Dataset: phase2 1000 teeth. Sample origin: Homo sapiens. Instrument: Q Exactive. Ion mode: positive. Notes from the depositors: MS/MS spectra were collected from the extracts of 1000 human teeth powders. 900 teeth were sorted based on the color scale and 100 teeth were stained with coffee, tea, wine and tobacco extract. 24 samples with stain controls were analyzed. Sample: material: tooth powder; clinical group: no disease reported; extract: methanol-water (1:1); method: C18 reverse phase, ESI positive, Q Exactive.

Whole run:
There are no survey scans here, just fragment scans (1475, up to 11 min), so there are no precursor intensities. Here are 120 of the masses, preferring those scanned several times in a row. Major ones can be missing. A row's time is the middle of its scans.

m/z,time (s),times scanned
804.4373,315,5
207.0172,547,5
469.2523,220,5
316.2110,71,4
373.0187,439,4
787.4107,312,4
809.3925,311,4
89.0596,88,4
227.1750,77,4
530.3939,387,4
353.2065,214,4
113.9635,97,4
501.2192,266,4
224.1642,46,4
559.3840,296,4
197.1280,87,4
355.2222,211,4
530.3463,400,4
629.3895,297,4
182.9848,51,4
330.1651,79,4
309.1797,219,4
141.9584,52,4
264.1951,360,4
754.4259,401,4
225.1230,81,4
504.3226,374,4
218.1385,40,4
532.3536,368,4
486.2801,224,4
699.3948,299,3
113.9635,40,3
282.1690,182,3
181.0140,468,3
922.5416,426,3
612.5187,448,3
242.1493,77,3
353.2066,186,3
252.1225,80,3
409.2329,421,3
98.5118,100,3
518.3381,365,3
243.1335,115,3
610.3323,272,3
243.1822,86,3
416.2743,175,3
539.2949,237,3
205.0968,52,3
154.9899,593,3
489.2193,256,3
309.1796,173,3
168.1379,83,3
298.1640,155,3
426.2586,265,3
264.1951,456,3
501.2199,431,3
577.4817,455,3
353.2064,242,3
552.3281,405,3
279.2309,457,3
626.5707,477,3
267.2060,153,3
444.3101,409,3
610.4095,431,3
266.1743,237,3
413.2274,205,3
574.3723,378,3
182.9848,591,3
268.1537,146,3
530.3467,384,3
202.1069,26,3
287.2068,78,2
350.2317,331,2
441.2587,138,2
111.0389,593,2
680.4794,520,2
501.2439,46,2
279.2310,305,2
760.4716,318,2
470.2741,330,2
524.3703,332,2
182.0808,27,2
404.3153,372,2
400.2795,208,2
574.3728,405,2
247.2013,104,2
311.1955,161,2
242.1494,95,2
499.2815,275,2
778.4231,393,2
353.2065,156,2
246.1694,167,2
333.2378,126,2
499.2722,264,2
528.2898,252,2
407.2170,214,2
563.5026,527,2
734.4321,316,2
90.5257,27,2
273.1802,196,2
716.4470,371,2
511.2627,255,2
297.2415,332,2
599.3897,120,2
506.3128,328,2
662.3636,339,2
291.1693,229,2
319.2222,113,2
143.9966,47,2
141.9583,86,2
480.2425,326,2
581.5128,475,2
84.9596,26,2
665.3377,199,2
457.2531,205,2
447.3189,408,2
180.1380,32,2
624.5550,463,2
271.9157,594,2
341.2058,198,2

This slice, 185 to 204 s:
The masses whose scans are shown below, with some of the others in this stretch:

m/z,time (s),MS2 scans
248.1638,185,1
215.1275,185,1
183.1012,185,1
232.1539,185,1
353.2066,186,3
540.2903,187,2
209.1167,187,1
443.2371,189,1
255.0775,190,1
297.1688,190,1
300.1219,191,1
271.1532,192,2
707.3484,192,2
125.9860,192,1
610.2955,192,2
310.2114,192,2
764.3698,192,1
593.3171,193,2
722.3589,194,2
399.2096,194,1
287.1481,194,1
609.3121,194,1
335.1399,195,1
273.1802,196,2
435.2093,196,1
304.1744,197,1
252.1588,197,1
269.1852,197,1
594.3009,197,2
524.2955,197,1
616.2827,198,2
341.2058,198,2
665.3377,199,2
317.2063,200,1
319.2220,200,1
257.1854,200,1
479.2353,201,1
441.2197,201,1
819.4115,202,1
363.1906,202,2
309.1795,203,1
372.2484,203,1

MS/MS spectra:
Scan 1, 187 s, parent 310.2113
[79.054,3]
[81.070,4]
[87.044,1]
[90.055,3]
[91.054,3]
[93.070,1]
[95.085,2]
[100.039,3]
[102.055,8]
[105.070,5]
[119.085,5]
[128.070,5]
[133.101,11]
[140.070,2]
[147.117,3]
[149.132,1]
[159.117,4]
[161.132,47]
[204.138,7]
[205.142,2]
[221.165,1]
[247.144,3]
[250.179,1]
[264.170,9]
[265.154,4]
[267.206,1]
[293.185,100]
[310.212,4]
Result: C16H28N3O3+; most likely C16H27N3O3 as [M+H]+. No structure assigned. Estimated probability 0.87.
Fragment ions: 310.212 C16H28N3O3+ precursor | 293.185 C16H25N2O3+ (loss of NH3) | 264.170 C14H22N3O2+ (loss of C2H6O) | 204.138 C13H18NO+ | 161.132 C12H17+ | 133.101 C10H13+ | 128.070 C6H10NO2+ | 119.085 C9H11+ | 105.070 C8H9+ | 102.055 C4H8NO2+ | 81.070 C6H9+

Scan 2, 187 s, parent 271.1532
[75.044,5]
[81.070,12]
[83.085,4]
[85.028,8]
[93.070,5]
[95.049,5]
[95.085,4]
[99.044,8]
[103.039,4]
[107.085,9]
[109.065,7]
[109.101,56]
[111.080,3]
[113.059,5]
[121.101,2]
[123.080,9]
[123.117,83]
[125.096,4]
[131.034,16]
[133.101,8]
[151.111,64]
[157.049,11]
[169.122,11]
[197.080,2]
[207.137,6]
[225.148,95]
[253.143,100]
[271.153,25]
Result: Composition C14H23O5+; not identified further. Estimated probability 0.99.
Fragment ions: 271.153 C14H23O5+ precursor | 253.143 C14H21O4+ (loss of H2O) | 225.148 C13H21O3+ (loss of CH2O2) | 207.137 C13H19O2+ (loss of CH2O2 + H2O) | 169.122 C10H17O2+ | 157.049 C7H9O4+ | 151.111 C10H15O+ | 133.101 C10H13+ | 131.034 C5H7O4+ | 123.117 C9H15+ | 123.080 C8H11O+ | 113.059 C6H9O2+ | 109.101 C8H13+ | 109.065 C7H9O+ | 107.085 C8H11+ | 99.044 C5H7O2+ | 95.049 C6H7O+ | 93.070 C7H9+ | 85.028 C4H5O2+ | 81.070 C6H9+ | 75.044 C3H7O2+

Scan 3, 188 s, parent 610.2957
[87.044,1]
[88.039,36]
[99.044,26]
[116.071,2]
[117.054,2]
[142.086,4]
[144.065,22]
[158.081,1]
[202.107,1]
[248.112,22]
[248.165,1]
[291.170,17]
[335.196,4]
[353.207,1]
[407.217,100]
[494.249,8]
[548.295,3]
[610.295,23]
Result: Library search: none. Ranked ion formulas (unconfirmed): C29H44N3O11+, score 0.10. Losses from the precursor: C8H13NO5 to 407.217. By mass alone: 144.065 C6H10NO3+, 99.044 C5H7O2+, 88.039 C3H6NO2+.

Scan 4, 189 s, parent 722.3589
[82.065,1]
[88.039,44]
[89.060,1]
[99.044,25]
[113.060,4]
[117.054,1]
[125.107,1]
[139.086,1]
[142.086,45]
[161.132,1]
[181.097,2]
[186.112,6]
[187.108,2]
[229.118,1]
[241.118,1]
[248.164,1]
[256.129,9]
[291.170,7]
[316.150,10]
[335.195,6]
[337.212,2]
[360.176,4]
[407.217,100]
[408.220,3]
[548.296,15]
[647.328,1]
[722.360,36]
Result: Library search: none. Formula: undetermined. By mass alone: 142.086 C7H12NO2+, 99.044 C5H7O2+, 88.039 C3H6NO2+.

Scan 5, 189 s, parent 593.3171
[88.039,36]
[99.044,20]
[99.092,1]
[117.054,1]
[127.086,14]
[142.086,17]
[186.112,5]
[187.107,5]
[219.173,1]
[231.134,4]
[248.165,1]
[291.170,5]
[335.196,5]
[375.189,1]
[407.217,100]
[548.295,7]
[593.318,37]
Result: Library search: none. Ranked ion formulas (unconfirmed): C29H45N4O9+, score 0.08. By mass alone: 142.086 C7H12NO2+, 127.086 C6H11N2O+, 99.044 C5H7O2+, 88.039 C3H6NO2+.

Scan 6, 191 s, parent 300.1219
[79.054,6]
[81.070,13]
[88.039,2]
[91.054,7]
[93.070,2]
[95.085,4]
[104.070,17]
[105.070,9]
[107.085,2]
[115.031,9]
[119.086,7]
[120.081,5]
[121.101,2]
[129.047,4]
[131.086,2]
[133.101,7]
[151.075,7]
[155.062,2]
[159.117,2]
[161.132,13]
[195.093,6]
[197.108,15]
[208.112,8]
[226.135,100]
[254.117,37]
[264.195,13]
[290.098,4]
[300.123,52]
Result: Ion formula probably C17H18NO4+. Estimated probability 0.74.
Structure candidates for C17H17NO4 [M+H]+, most likely first: N-(phenoxyacetyl)phenylalanine, O=C(COc1ccccc1)NC(Cc1ccccc1)C(=O)O: 0.09 | O=C(O)C(Cc1ccccc1)N1C(=O)C2CC=CCC2C1=O: 0.03 | other: 0.88
Fragment ions: 300.123 C17H18NO4+ precursor | 254.117 C16H16NO2+ (loss of CH2O2) | 226.135 C16H18O+• | 208.112 C15H14N+ (loss of C2H4O4) | 151.075 C9H11O2+ | 133.101 C10H13+ | 120.081 C8H10N+ | 119.086 C9H11+ | 105.070 C8H9+ | 104.070 C4H10NO2+ | 95.085 C7H11+ | 91.054 C7H7+ | 81.070 C6H9+ | 79.054 C6H7+

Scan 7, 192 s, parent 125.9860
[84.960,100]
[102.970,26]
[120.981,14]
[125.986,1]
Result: Reads as calcium adduct ion (CaC3H4NO2+). Estimated probability 0.65.

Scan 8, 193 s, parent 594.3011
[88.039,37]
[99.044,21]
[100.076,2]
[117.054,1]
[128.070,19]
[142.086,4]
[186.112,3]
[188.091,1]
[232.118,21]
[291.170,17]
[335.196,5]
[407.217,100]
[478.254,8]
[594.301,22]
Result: C29H44N3O10+; most likely C29H43N3O10 as [M+H]+. No structure assigned. This ion alone may not settle the call. Estimated probability 0.91.
Fragment ions: 594.301 C29H44N3O10+ precursor | 478.254 C24H36N3O7+ | 407.217 C21H31N2O6+ | 335.196 C18H27N2O4+ | 291.170 C16H23N2O3+ | 232.118 C10H18NO5+ | 128.070 C6H10NO2+ | 99.044 C5H7O2+ | 88.039 C3H6NO2+

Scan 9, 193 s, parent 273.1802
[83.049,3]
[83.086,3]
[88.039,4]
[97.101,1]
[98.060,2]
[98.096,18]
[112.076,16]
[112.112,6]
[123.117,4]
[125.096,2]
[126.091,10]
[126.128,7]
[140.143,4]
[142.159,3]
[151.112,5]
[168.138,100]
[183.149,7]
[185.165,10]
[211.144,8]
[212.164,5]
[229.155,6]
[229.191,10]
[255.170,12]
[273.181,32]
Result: C13H25N2O4+; most likely C13H24N2O4 as [M+H]+. No structure assigned. Estimated probability 0.98.
Fragment ions: 273.181 C13H25N2O4+ precursor | 255.170 C13H23N2O3+ (loss of H2O) | 229.191 C12H25N2O2+ (loss of CO2) | 229.155 C11H21N2O3+ (loss of C2H4O) | 212.164 C12H22NO2+ (loss of CH3NO2) | 211.144 C11H19N2O2+ (loss of C2H6O2) | 185.165 C10H21N2O+ (loss of C3H4O3) | 183.149 C10H19N2O+ (loss of C3H6O3) | 168.138 C10H18NO+ | 151.112 C10H15O+ | 140.143 C9H18N+ | 126.128 C8H16N+ | 126.091 C7H12NO+ | 123.117 C9H15+ | 112.112 C7H14N+ | 112.076 C6H10NO+ | 98.096 C6H12N+

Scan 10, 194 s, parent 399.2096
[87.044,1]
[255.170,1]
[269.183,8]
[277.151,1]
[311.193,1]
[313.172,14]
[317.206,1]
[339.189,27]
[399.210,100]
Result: C17H32N2NaO7+; most likely C17H32N2O7 as [M+Na]+. No structure assigned. Estimated probability 0.93. Likely class: Carboxylic acids and derivatives.
Fragment ions: 399.210 C17H32N2NaO7+ precursor | 339.189 C15H28N2NaO5+ (loss of C2H4O2) | 313.172 C13H26N2NaO5+ (loss of C4H6O2) | 311.193 C14H28N2NaO4+ (loss of C3H4O3) | 269.183 C12H26N2NaO3+

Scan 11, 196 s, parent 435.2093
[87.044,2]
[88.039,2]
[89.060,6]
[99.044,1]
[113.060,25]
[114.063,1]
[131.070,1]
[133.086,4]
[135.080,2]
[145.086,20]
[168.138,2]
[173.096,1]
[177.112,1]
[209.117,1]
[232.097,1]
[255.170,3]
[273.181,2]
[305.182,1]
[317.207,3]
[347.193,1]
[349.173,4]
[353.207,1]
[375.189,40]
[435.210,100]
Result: C20H32N2NaO7+; most likely C20H32N2O7 as [M+Na]+. No structure assigned. This ion alone may not settle the call. Estimated probability 0.89.
Fragment ions: 435.210 C20H32N2NaO7+ precursor | 375.189 C18H28N2NaO5+ (loss of C2H4O2) | 349.173 C16H26N2NaO5+ (loss of C4H6O2) | 255.170 C13H23N2O3+ | 168.138 C10H18NO+ | 145.086 C7H13O3+ | 133.086 C6H13O3+ | 113.060 C6H9O2+ | 89.060 C4H9O2+ | 88.039 C3H6NO2+ | 87.044 C4H7O2+

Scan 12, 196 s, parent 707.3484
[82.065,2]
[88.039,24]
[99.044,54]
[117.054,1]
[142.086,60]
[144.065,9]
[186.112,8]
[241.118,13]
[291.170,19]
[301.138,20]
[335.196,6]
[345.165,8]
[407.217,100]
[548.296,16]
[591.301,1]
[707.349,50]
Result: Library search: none. Formula: undetermined. By mass alone: 144.065 C6H10NO3+, 142.086 C7H12NO2+, 99.044 C5H7O2+, 88.039 C3H6NO2+.

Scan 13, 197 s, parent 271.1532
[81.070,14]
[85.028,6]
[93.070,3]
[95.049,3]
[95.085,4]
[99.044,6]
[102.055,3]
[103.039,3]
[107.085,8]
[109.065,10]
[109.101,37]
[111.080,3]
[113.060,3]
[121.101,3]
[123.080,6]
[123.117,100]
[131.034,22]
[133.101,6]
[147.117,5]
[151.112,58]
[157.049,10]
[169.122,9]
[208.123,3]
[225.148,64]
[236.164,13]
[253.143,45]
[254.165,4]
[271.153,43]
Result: Composition C14H23O5+; not identified further. Estimated probability 0.99.
Fragment ions: 271.153 C14H23O5+ precursor | 253.143 C14H21O4+ (loss of H2O) | 225.148 C13H21O3+ (loss of CH2O2) | 169.122 C10H17O2+ | 157.049 C7H9O4+ | 151.112 C10H15O+ | 147.117 C11H15+ | 133.101 C10H13+ | 131.034 C5H7O4+ | 123.117 C9H15+ | 123.080 C8H11O+ | 109.101 C8H13+ | 109.065 C7H9O+ | 107.085 C8H11+ | 99.044 C5H7O2+ | 85.028 C4H5O2+ | 81.070 C6H9+

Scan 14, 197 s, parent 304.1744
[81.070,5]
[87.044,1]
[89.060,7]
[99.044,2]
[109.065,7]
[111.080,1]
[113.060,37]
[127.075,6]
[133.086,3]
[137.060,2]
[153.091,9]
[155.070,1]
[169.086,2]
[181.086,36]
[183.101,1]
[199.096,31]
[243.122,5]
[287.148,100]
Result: Ion formula probably C14H26NO6+. Estimated probability 0.62.
Fragment ions: 287.148 C14H23O6+ (loss of NH3) | 243.122 C12H19O5+ (loss of C2H7NO) | 199.096 C10H15O4+ | 153.091 C9H13O2+ | 127.075 C7H11O2+ | 113.060 C6H9O2+ | 109.065 C7H9O+ | 89.060 C4H9O2+ | 81.070 C6H9+

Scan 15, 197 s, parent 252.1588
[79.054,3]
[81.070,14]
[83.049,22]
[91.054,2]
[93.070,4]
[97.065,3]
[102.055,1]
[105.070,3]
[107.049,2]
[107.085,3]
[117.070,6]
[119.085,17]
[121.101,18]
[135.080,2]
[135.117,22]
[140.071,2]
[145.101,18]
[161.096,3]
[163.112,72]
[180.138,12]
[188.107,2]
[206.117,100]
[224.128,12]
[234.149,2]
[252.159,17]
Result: Composition C14H22NO3+; not identified further. Estimated probability 0.99.
Fragment ions: 252.159 C14H22NO3+ precursor | 224.128 C12H18NO3+ (loss of C2H4) | 206.117 C12H16NO2+ (loss of C2H6O) | 180.138 C11H18NO+ (loss of C3H4O2) | 163.112 C11H15O+ (loss of C3H7NO2) | 145.101 C11H13+ | 135.117 C10H15+ | 121.101 C9H13+ | 119.085 C9H11+ | 117.070 C9H9+ | 93.070 C7H9+ | 83.049 C5H7O+ | 81.070 C6H9+

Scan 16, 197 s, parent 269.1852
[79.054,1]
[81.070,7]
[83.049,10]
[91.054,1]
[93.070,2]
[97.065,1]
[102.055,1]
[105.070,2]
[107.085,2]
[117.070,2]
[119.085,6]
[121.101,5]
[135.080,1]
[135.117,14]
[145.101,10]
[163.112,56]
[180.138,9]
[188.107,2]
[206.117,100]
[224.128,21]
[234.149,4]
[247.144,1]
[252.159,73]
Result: Composition C14H25N2O3+; not identified further. Estimated probability 0.96.
Fragment ions: 252.159 C14H22NO3+ (loss of NH3) | 224.128 C12H18NO3+ (loss of C2H7N) | 206.117 C12H16NO2+ | 180.138 C11H18NO+ (loss of C3H7NO2) | 163.112 C11H15O+ | 145.101 C11H13+ | 135.117 C10H15+ | 121.101 C9H13+ | 119.085 C9H11+ | 83.049 C5H7O+ | 81.070 C6H9+

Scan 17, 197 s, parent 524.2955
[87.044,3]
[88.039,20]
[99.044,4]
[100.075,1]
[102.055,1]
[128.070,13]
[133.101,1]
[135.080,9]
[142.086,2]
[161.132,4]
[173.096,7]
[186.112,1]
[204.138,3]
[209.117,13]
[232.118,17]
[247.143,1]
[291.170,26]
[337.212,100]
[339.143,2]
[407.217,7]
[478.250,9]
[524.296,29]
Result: Ion formula probably C26H42N3O8+. Estimated probability 0.51.
Fragment ions: 524.296 C26H42N3O8+ precursor | 407.217 C21H31N2O6+ | 337.212 C18H29N2O4+ | 291.170 C16H23N2O3+ | 232.118 C10H18NO5+ | 209.117 C12H17O3+ | 173.096 C12H13O+ | 135.080 C9H11O+ | 128.070 C6H10NO2+ | 88.039 C3H6NO2+

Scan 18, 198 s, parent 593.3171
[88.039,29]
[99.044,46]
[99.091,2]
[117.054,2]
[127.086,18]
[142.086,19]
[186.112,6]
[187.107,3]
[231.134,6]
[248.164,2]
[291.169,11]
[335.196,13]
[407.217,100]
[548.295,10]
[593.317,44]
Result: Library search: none. Ranked ion formulas (unconfirmed): C29H45N4O9+, score 0.08. By mass alone: 142.086 C7H12NO2+, 127.086 C6H11N2O+, 99.044 C5H7O2+, 88.039 C3H6NO2+.

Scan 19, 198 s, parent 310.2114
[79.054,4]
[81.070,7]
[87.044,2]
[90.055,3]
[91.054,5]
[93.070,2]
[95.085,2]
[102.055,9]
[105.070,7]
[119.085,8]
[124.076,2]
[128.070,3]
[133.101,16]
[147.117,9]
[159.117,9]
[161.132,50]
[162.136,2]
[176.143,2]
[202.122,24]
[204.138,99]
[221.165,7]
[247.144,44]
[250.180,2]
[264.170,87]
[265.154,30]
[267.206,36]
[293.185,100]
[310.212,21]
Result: C16H28N3O3+; most likely C16H27N3O3 as [M+H]+. No structure assigned. Estimated probability 0.87.
Fragment ions: 310.212 C16H28N3O3+ precursor | 293.185 C16H25N2O3+ (loss of NH3) | 267.206 C15H27N2O2+ (loss of HNCO) | 265.154 C14H21N2O3+ (loss of C2H7N) | 264.170 C14H22N3O2+ (loss of C2H6O) | 247.144 C14H19N2O2+ | 221.165 C13H21N2O+ (loss of C3H7NO2) | 204.138 C13H18NO+ | 202.122 C13H16NO+ | 161.132 C12H17+ | 159.117 C12H15+ | 147.117 C11H15+ | 133.101 C10H13+ | 119.085 C9H11+ | 105.070 C8H9+ | 102.055 C4H8NO2+ | 91.054 C7H7+ | 81.070 C6H9+

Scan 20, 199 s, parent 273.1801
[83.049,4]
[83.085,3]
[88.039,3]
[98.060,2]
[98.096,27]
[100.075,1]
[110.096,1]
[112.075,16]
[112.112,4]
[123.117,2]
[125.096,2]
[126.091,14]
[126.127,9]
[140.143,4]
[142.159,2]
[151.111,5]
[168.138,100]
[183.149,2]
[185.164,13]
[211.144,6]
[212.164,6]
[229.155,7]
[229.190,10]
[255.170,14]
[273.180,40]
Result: Composition C13H25N2O4+; not identified further. Estimated probability 1.00.
Fragment ions: 273.180 C13H25N2O4+ precursor | 255.170 C13H23N2O3+ (loss of H2O) | 229.190 C12H25N2O2+ (loss of CO2) | 229.155 C11H21N2O3+ (loss of C2H4O) | 212.164 C12H22NO2+ (loss of CH3NO2) | 211.144 C11H19N2O2+ (loss of C2H6O2) | 185.164 C10H21N2O+ (loss of C3H4O3) | 168.138 C10H18NO+ | 151.111 C10H15O+ | 126.127 C8H16N+ | 126.091 C7H12NO+ | 112.112 C7H14N+ | 112.075 C6H10NO+ | 98.096 C6H12N+ | 83.049 C5H7O+

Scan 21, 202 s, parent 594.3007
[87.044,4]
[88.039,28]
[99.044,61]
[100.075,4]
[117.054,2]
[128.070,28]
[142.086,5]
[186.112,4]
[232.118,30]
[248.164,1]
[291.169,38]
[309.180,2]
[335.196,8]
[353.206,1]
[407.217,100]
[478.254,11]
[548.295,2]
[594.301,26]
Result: C29H44N3O10+; most likely C29H43N3O10 as [M+H]+. No structure assigned. Estimated probability 0.91. Likely class: Carboxylic acids and derivatives. This ion alone may not settle the call.
Fragment ions: 594.301 C29H44N3O10+ precursor | 478.254 C24H36N3O7+ | 407.217 C21H31N2O6+ | 335.196 C18H27N2O4+ | 291.169 C16H23N2O3+ | 232.118 C10H18NO5+ | 142.086 C7H12NO2+ | 128.070 C6H10NO2+ | 100.075 C5H10NO+ | 99.044 C5H7O2+ | 88.039 C3H6NO2+

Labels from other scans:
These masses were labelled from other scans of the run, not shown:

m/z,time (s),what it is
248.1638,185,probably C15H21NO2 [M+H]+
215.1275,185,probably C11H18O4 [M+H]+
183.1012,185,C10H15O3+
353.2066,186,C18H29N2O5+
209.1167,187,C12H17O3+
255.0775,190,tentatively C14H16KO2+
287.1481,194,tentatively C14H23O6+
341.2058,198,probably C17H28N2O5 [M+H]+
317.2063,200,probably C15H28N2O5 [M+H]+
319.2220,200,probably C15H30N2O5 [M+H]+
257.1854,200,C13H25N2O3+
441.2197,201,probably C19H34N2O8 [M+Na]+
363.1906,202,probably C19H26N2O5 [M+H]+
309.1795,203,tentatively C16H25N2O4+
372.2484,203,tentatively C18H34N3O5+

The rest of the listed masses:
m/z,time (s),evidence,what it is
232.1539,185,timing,probably [M+NH4]+ of the molecule that gives 215.1275 (C11H18O4)
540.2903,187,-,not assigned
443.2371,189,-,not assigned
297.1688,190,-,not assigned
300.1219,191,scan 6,tentatively C17H18NO4+
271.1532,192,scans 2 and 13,C14H23O5+
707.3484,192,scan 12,not assigned
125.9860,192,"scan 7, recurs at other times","probably a calcium adduct ion (perhaps background, or a peak's tail)"
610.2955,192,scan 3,not assigned
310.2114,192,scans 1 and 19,probably C16H27N3O3 [M+H]+
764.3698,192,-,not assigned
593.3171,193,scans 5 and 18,not assigned
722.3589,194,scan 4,not assigned
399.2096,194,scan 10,probably C17H32N2O7 [M+Na]+
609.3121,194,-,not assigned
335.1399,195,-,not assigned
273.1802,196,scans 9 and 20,probably C13H24N2O4 [M+H]+
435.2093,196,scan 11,probably C20H32N2O7 [M+Na]+
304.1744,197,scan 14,tentatively C14H26NO6+
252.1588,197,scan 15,C14H22NO3+
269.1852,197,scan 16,C14H25N2O3+
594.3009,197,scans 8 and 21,probably C29H43N3O10 [M+H]+
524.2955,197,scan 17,tentatively C26H42N3O8+
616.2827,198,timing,probably [M+Na]+ of the molecule that gives 594.3009 (C29H43N3O10)
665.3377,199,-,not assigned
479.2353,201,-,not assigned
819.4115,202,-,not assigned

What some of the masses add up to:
- At 185 s, 2 masses probably come from one molecule, C11H18O4: 215.1275 [M+H]+ and 232.1539 [M+NH4]+.
- At 197 s, 2 masses probably come from one molecule, C29H43N3O10: 594.3009 [M+H]+ and 616.2827 [M+Na]+.